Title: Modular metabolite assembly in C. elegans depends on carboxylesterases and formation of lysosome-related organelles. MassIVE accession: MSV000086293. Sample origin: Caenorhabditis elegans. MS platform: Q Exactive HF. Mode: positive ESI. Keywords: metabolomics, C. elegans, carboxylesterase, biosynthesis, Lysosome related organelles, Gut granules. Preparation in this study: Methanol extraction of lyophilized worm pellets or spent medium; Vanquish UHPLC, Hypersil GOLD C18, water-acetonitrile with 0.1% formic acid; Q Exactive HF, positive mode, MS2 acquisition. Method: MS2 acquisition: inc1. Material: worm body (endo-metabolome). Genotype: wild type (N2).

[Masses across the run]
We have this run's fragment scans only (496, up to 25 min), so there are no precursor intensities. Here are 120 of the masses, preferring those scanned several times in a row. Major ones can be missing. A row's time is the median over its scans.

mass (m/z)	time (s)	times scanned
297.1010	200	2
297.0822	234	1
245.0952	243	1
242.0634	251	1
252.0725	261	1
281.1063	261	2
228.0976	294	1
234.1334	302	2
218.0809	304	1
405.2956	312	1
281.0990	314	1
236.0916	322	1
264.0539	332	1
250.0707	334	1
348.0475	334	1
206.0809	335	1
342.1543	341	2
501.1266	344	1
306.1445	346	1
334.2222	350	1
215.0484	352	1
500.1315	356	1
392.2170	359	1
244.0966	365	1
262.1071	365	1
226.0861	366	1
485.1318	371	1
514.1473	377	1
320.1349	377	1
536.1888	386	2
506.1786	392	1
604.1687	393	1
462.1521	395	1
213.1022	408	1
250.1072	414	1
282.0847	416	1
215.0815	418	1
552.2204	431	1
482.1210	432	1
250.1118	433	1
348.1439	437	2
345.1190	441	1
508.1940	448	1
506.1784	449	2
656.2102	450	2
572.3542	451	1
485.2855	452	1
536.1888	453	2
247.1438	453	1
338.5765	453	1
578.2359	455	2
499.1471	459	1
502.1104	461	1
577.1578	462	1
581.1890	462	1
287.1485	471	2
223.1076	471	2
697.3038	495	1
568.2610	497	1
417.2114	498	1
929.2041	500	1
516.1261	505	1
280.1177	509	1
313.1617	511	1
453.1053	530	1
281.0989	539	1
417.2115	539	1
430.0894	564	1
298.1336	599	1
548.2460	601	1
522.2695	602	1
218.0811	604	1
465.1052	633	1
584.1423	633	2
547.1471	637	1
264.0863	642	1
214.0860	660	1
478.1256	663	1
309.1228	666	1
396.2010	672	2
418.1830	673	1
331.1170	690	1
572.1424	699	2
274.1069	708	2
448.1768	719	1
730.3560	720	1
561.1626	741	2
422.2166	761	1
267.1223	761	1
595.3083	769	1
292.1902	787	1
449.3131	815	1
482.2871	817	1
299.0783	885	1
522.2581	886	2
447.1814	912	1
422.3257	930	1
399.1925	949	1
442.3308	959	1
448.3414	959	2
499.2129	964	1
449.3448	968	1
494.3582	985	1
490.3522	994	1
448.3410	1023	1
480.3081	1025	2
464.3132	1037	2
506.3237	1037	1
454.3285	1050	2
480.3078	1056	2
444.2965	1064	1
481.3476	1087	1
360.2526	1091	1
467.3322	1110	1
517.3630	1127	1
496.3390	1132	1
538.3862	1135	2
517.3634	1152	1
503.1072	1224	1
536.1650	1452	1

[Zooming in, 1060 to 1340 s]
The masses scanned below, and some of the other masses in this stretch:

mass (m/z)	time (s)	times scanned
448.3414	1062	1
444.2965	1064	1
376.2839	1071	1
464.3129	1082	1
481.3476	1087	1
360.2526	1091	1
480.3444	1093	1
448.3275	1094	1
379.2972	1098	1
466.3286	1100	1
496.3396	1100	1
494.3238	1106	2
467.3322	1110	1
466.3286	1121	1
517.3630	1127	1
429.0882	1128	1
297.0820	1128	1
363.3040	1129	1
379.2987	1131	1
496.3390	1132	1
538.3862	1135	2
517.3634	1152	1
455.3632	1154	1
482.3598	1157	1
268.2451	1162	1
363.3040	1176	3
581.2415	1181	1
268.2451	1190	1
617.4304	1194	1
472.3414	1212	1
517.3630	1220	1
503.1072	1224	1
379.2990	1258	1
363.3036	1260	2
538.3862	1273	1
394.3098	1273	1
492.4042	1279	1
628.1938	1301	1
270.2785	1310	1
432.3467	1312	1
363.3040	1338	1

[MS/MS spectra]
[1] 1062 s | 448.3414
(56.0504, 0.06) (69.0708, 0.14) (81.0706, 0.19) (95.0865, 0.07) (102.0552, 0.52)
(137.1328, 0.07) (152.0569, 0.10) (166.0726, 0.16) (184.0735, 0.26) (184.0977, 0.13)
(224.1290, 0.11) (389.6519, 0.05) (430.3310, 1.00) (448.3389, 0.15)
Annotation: Best ion formula, uncertain: C27H46NO4+.
Assigned peaks:
- 56.0504 = C3H6N+
- 69.0708 = C5H9+
- 81.0706 = C6H9+
- 95.0865 = C7H11+
- 102.0552 = C4H8NO2+
- 137.1328 = C10H17+
- 184.0977 = C9H14NO3+
- 224.1290 = C12H18NO3+
- 448.3389 = C27H46NO4+ (precursor)

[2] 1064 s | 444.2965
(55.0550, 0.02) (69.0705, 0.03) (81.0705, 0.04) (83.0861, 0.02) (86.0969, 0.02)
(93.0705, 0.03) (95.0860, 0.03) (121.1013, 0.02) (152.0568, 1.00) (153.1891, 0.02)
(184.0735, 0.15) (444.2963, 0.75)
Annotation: Best ion formula, uncertain: C23H42NO7+. The call may need more than this one scan.
Assigned peaks:
- 81.0705 = C6H9+
- 152.0568 = C4H10NO5+
- 444.2963 = C23H42NO7+ (precursor)

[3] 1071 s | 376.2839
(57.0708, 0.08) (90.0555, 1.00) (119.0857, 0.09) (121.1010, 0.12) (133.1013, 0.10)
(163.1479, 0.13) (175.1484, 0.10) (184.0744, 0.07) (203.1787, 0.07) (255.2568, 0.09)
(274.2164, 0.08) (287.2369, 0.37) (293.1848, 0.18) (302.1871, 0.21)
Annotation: Ion C23H38NO3+, likely [M+H]+ of C23H37NO3; structure open.
Assigned peaks:
- 57.0708 = C4H9+
- 90.0555 = C3H8NO2+
- 119.0857 = C9H11+
- 121.1010 = C9H13+
- 133.1013 = C10H13+
- 163.1479 = C12H19+
- 175.1484 = C13H19+

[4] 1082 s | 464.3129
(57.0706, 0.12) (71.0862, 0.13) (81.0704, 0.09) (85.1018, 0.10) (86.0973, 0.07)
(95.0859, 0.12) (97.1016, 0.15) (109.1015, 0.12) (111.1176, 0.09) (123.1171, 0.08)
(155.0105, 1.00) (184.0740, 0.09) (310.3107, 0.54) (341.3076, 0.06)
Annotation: Ion C23H47NO6P+, likely [M+H]+ of C23H46NO6P; structure open.
Assigned peaks:
- 57.0706 = C4H9+
- 71.0862 = C5H11+
- 81.0704 = C6H9+
- 85.1018 = C6H13+
- 86.0973 = C5H12N+
- 95.0859 = C7H11+
- 97.1016 = C7H13+
- 109.1015 = C8H13+
- 111.1176 = C8H15+
- 123.1171 = C9H15+
- 155.0105 = C3H8O5P+
- 184.0740 = C5H15NO4P+
- 310.3107 = C20H40NO+
- 341.3076 = C21H41O3+

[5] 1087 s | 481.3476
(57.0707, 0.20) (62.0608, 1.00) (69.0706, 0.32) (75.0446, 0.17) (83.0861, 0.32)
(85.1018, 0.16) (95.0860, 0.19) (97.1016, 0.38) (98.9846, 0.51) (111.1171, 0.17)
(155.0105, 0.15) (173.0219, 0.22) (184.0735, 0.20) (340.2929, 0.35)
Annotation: By mass alone: 111.1171 C8H15+, 97.1016 C7H13+, 95.0860 C7H11+, 85.1018 C6H13+, 83.0861 C6H11+, 75.0446 C3H7O2+, 69.0706 C5H9+, 62.0608 C2H8NO+, 57.0707 C4H9+.

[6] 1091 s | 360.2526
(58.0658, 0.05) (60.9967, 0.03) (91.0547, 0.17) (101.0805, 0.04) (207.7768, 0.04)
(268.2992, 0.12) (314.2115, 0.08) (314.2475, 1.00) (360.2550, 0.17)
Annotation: Mass differences fit CH2O2 to 314.2475. By mass alone: 91.0547 C7H7+.

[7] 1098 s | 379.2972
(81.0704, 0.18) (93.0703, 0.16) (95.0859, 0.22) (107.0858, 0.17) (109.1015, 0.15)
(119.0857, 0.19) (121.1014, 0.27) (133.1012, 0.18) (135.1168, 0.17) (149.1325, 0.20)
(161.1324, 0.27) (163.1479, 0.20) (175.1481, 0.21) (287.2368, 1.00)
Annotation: By mass alone: 149.1325 C11H17+, 135.1168 C10H15+, 133.1012 C10H13+, 121.1014 C9H13+, 119.0857 C9H11+, 109.1015 C8H13+, 107.0858 C8H11+, 95.0859 C7H11+, 93.0703 C7H9+, 81.0704 C6H9+.

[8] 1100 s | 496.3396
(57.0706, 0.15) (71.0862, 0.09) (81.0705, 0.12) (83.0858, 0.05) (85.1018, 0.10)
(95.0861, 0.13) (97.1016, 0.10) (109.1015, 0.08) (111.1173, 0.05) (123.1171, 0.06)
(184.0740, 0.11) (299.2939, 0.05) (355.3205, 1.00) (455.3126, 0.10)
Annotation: Ion formula C24H51NO7P+; adduct and structure open.

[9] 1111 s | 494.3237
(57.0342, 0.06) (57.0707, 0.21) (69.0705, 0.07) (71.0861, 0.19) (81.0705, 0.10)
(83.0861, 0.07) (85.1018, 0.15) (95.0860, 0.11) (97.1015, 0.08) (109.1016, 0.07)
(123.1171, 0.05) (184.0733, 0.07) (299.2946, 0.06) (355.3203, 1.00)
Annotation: Best ion formula, uncertain: C24H49NO7P+.

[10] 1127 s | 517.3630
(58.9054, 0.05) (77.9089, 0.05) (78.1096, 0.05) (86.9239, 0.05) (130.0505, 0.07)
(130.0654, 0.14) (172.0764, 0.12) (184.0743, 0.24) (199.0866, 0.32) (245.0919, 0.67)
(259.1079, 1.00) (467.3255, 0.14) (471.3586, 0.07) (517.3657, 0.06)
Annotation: By mass alone: 130.0654 C9H8N+, 130.0505 C5H8NO3+.

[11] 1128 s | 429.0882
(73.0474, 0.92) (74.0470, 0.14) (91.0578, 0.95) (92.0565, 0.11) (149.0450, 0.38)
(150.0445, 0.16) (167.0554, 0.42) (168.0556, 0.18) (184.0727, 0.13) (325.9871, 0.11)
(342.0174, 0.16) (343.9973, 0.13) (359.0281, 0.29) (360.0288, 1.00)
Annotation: By mass alone: 149.0450 C5H9O5+.

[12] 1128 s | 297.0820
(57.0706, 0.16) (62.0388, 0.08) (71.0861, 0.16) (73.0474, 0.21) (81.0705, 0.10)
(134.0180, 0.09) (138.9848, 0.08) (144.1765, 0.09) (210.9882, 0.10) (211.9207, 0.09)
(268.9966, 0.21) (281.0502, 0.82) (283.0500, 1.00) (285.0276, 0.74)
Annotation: Probably not a sample metabolite as such: iron adduct ion, FeC10H25O4S+.

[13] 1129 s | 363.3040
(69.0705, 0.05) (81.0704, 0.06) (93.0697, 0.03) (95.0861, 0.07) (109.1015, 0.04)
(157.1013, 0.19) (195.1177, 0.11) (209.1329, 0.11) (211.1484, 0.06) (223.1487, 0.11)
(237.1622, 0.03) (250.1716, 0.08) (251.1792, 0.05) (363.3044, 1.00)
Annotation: Ion formula C27H39+; adduct and structure open.
Assigned peaks:
- 69.0705 = C5H9+
- 81.0704 = C6H9+
- 93.0697 = C7H9+
- 95.0861 = C7H11+
- 109.1015 = C8H13+
- 157.1013 = C12H13+
- 195.1177 = C15H15+
- 209.1329 = C16H17+
- 211.1484 = C16H19+
- 223.1487 = C17H19+
- 363.3044 = C27H39+ (precursor)

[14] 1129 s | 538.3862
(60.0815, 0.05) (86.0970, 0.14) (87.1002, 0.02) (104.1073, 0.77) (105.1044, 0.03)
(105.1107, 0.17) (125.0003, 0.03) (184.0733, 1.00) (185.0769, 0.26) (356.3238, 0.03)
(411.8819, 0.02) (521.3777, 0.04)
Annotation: [M+H]+ of LPC 19:0, C27H56NO7P (rule-based lipid annotation).
Assigned peaks:
- 60.0815 = C3H10N+
- 86.0970 = C5H12N+
- 104.1073 = C5H14NO+
- 184.0733 = C5H15NO4P+

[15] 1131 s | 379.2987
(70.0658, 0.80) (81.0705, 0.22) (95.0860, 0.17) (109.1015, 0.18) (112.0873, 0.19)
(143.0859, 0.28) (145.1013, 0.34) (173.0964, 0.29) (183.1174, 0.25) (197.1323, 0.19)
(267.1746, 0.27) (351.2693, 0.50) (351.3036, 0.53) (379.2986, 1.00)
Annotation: Mass differences fit C2H4 to 351.2693. By mass alone: 145.1013 C11H13+, 143.0859 C11H11+, 112.0873 C5H10N3+, 109.1015 C8H13+, 95.0860 C7H11+, 81.0705 C6H9+, 70.0658 C4H8N+.

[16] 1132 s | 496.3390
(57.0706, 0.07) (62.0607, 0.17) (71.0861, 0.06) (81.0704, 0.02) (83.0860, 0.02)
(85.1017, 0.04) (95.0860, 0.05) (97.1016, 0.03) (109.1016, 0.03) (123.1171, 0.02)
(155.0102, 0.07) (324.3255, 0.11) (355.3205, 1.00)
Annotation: Level 3: LPE 19:0 | C24H50NO7P | [M+H]+. The spectrum gives chain length, not branching or attachment site.
Assigned peaks:
- 57.0706 = C4H9+
- 62.0607 = C2H8NO+
- 71.0861 = C5H11+
- 95.0860 = C7H11+
- 155.0102 = C3H8O5P+

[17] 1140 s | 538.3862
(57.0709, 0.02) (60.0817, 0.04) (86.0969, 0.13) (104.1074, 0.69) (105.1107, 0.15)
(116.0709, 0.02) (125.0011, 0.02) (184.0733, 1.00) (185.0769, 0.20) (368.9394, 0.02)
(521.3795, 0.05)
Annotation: LPC 19:0, C27H56NO7P, [M+H]+; lysophosphatidylcholine by its class-specific fragments.
Assigned peaks:
- 60.0817 = C3H10N+
- 86.0969 = C5H12N+
- 104.1074 = C5H14NO+
- 184.0733 = C5H15NO4P+

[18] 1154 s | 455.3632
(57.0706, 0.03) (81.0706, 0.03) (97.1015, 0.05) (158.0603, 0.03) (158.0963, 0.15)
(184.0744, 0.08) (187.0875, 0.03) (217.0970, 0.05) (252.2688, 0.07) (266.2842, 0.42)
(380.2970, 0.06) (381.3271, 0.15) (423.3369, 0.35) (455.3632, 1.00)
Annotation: Best ion formula, uncertain: C29H47N2O2+.
Assigned peaks:
- 57.0706 = C4H9+
- 81.0706 = C6H9+
- 97.1015 = C7H13+
- 158.0603 = C10H8NO+
- 158.0963 = C11H12N+
- 187.0875 = C11H11N2O+
- 252.2688 = C17H34N+
- 266.2842 = C18H36N+
- 380.2970 = C26H38NO+ (loss of C3H9NO)
- 381.3271 = C26H41N2+ (loss of C3H6O2)
- 455.3632 = C29H47N2O2+ (precursor)

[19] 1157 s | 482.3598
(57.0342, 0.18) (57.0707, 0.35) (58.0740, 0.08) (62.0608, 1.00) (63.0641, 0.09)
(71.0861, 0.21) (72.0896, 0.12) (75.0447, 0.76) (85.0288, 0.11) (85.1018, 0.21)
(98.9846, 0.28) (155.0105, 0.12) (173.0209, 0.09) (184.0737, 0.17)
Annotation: Probably LPE O-19:0, C24H52NO6P, as [M+H]+.
Assigned peaks:
- 57.0342 = C3H5O+
- 57.0707 = C4H9+
- 62.0608 = C2H8NO+
- 71.0861 = C5H11+
- 75.0447 = C3H7O2+
- 85.0288 = C4H5O2+
- 85.1018 = C6H13+
- 98.9846 = H4O4P+
- 155.0105 = C3H8O5P+
- 173.0209 = C3H10O6P+
- 184.0737 = C5H15NO4P+

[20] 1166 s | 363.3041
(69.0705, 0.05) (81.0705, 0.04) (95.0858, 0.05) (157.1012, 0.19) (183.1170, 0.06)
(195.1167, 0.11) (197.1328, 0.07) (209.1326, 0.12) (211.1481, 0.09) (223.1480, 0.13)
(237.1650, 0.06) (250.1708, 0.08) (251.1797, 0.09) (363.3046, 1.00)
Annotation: Ion formula C27H39+; adduct and structure open.
Assigned peaks:
- 69.0705 = C5H9+
- 81.0705 = C6H9+
- 95.0858 = C7H11+
- 157.1012 = C12H13+
- 183.1170 = C14H15+
- 195.1167 = C15H15+
- 197.1328 = C15H17+
- 209.1326 = C16H17+
- 211.1481 = C16H19+
- 237.1650 = C18H21+
- 251.1797 = C19H23+
- 363.3046 = C27H39+ (precursor)

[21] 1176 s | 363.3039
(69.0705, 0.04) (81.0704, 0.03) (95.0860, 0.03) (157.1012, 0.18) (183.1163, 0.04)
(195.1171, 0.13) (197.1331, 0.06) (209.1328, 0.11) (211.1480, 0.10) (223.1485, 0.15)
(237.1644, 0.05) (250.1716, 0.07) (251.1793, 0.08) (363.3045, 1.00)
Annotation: Ion formula C27H39+; adduct and structure open.
Assigned peaks:
- 69.0705 = C5H9+
- 81.0704 = C6H9+
- 95.0860 = C7H11+
- 157.1012 = C12H13+
- 195.1171 = C15H15+
- 197.1331 = C15H17+
- 209.1328 = C16H17+
- 211.1480 = C16H19+
- 223.1485 = C17H19+
- 237.1644 = C18H21+
- 250.1716 = C19H22+•
- 363.3045 = C27H39+ (precursor)

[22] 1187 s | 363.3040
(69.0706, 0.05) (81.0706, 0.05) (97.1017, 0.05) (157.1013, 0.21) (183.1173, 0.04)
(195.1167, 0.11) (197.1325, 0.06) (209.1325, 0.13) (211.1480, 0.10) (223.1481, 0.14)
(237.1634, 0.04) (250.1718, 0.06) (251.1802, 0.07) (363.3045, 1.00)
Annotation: Ion formula C27H39+; adduct and structure open.
Assigned peaks:
- 69.0706 = C5H9+
- 81.0706 = C6H9+
- 97.1017 = C7H13+
- 157.1013 = C12H13+
- 183.1173 = C14H15+
- 195.1167 = C15H15+
- 197.1325 = C15H17+
- 209.1325 = C16H17+
- 211.1480 = C16H19+
- 223.1481 = C17H19+
- 250.1718 = C19H22+•
- 251.1802 = C19H23+
- 363.3045 = C27H39+ (precursor)

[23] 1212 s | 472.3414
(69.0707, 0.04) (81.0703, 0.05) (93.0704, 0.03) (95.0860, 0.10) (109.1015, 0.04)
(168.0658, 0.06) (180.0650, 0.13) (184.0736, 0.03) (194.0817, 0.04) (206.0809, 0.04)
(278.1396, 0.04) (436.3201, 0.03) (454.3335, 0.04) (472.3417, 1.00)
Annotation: Mass differences fit H2O to 454.3335. By mass alone: 109.1015 C8H13+, 95.0860 C7H11+, 93.0704 C7H9+, 81.0703 C6H9+, 69.0707 C5H9+.

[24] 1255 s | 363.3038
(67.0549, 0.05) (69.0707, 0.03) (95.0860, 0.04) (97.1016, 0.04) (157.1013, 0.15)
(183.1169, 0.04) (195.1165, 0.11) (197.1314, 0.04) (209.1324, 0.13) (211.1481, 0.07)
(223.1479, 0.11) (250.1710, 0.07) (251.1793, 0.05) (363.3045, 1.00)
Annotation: Ion formula C27H39+; adduct and structure open.
Assigned peaks:
- 67.0549 = C5H7+
- 69.0707 = C5H9+
- 95.0860 = C7H11+
- 97.1016 = C7H13+
- 157.1013 = C12H13+
- 183.1169 = C14H15+
- 209.1324 = C16H17+
- 211.1481 = C16H19+
- 363.3045 = C27H39+ (precursor)

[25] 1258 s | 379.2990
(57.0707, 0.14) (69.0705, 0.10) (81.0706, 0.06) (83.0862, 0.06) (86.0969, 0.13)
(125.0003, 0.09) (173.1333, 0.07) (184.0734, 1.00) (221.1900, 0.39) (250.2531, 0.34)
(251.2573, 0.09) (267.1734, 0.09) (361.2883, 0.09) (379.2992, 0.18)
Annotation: By mass alone: 173.1333 C13H17+, 86.0969 C5H12N+, 83.0862 C6H11+, 81.0706 C6H9+, 69.0705 C5H9+, 57.0707 C4H9+.

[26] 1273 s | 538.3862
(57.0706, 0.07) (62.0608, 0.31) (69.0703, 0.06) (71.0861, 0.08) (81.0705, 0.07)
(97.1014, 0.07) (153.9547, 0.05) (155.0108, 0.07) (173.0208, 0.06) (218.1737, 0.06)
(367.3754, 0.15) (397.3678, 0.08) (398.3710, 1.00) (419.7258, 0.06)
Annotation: Ion formula C27H57NO7P+; adduct and structure open.

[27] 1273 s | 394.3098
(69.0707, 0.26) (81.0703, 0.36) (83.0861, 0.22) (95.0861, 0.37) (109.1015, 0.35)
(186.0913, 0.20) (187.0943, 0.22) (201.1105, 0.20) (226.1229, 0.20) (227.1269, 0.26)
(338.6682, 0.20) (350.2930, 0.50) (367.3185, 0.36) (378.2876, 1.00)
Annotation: By mass alone: 109.1015 C8H13+, 95.0861 C7H11+, 83.0861 C6H11+, 81.0703 C6H9+, 69.0707 C5H9+.

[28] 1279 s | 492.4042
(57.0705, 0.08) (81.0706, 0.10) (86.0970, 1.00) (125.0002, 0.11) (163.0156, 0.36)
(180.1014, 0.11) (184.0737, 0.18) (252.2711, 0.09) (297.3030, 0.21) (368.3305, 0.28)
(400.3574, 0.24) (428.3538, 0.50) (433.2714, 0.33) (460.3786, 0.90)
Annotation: Best ion formula, uncertain: C30H54NO4+. The call may need more than this one scan.
Assigned peaks:
- 57.0705 = C4H9+
- 81.0706 = C6H9+
- 428.3538 = C28H46NO2+
- 460.3786 = C29H50NO3+ (loss of CH4O)

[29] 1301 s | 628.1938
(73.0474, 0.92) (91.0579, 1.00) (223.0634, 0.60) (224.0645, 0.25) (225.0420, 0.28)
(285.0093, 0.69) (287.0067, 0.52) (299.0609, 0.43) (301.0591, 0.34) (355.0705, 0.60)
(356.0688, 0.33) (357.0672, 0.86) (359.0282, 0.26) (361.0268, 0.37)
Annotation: Reads as siloxane background ion.

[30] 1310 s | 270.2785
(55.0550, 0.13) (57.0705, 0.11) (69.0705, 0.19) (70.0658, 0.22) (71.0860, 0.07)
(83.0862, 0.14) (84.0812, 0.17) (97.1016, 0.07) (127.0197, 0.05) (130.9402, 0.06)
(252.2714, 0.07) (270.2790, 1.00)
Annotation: Ion formula C17H36NO+; adduct and structure open.
Assigned peaks:
- 55.0550 = C4H7+
- 57.0705 = C4H9+
- 69.0705 = C5H9+
- 70.0658 = C4H8N+
- 71.0860 = C5H11+
- 83.0862 = C6H11+
- 84.0812 = C5H10N+
- 97.1016 = C7H13+
- 270.2790 = C17H36NO+ (precursor)

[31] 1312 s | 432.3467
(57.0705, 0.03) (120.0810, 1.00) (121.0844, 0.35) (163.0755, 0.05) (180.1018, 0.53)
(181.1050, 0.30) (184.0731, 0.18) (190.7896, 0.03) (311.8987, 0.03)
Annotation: Ion C27H46NO3+, likely [M+H]+ of C27H45NO3; structure open.
Ranked candidates for C27H45NO3 [M+H]+:
- N-Stearoyl phenylalanine, CCCCCCCCCCCCCCCCCC(=O)NC(Cc1ccccc1)C(=O)O, p=0.10
- something else, p=0.90
Assigned peaks:
- 120.0810 = C8H10N+
- 163.0755 = C10H11O2+
- 180.1018 = C10H14NO2+

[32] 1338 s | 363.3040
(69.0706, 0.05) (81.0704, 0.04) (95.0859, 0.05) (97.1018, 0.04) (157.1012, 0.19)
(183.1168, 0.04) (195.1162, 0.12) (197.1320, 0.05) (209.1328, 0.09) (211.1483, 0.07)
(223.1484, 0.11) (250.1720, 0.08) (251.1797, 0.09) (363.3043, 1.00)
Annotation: Ion formula C27H39+; adduct and structure open.
Assigned peaks:
- 69.0706 = C5H9+
- 81.0704 = C6H9+
- 95.0859 = C7H11+
- 97.1018 = C7H13+
- 157.1012 = C12H13+
- 183.1168 = C14H15+
- 209.1328 = C16H17+
- 211.1483 = C16H19+
- 223.1484 = C17H19+
- 250.1720 = C19H22+•
- 251.1797 = C19H23+
- 363.3043 = C27H39+ (precursor)

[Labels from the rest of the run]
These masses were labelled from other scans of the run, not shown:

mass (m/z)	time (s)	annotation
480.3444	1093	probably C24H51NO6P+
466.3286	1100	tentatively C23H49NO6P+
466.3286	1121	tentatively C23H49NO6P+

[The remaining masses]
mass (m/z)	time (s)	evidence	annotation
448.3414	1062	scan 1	tentatively C27H46NO4+
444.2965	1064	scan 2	tentatively C23H42NO7+
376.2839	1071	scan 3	probably C23H37NO3 [M+H]+
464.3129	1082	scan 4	probably C23H46NO6P [M+H]+
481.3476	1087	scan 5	unknown
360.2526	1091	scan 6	unknown
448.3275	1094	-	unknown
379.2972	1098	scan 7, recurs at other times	unknown (perhaps background, or a peak's tail)
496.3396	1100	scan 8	probably C24H51NO7P+
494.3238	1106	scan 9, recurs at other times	tentatively C24H49NO7P+ (perhaps background, or a peak's tail)
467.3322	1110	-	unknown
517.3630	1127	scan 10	unknown
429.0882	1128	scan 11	unknown
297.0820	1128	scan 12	probably an iron adduct ion
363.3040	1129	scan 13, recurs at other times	C27H39+ (perhaps background, or a peak's tail)
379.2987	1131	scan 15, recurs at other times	unknown (perhaps background, or a peak's tail)
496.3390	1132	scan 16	LPE 19:0, C24H50NO7P [M+H]+
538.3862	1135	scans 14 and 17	LPC 19:0, C27H56NO7P [M+H]+
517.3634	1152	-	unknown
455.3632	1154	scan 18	tentatively C29H47N2O2+
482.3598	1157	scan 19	likely LPE O-19:0, C24H52NO6P [M+H]+
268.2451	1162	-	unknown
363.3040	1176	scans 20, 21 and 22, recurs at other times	C27H39+ (perhaps background, or a peak's tail)
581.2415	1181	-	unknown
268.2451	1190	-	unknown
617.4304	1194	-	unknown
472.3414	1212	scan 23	unknown
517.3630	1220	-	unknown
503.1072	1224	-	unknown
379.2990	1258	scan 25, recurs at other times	unknown (perhaps background, or a peak's tail)
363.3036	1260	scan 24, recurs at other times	C27H39+ (perhaps background, or a peak's tail)
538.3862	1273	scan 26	probably C27H57NO7P+
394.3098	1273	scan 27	unknown
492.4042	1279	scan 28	tentatively C30H54NO4+
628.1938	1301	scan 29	probably a siloxane background ion
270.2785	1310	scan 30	C17H36NO+
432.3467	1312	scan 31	probably C27H45NO3 [M+H]+
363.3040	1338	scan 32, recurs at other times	C27H39+ (perhaps background, or a peak's tail)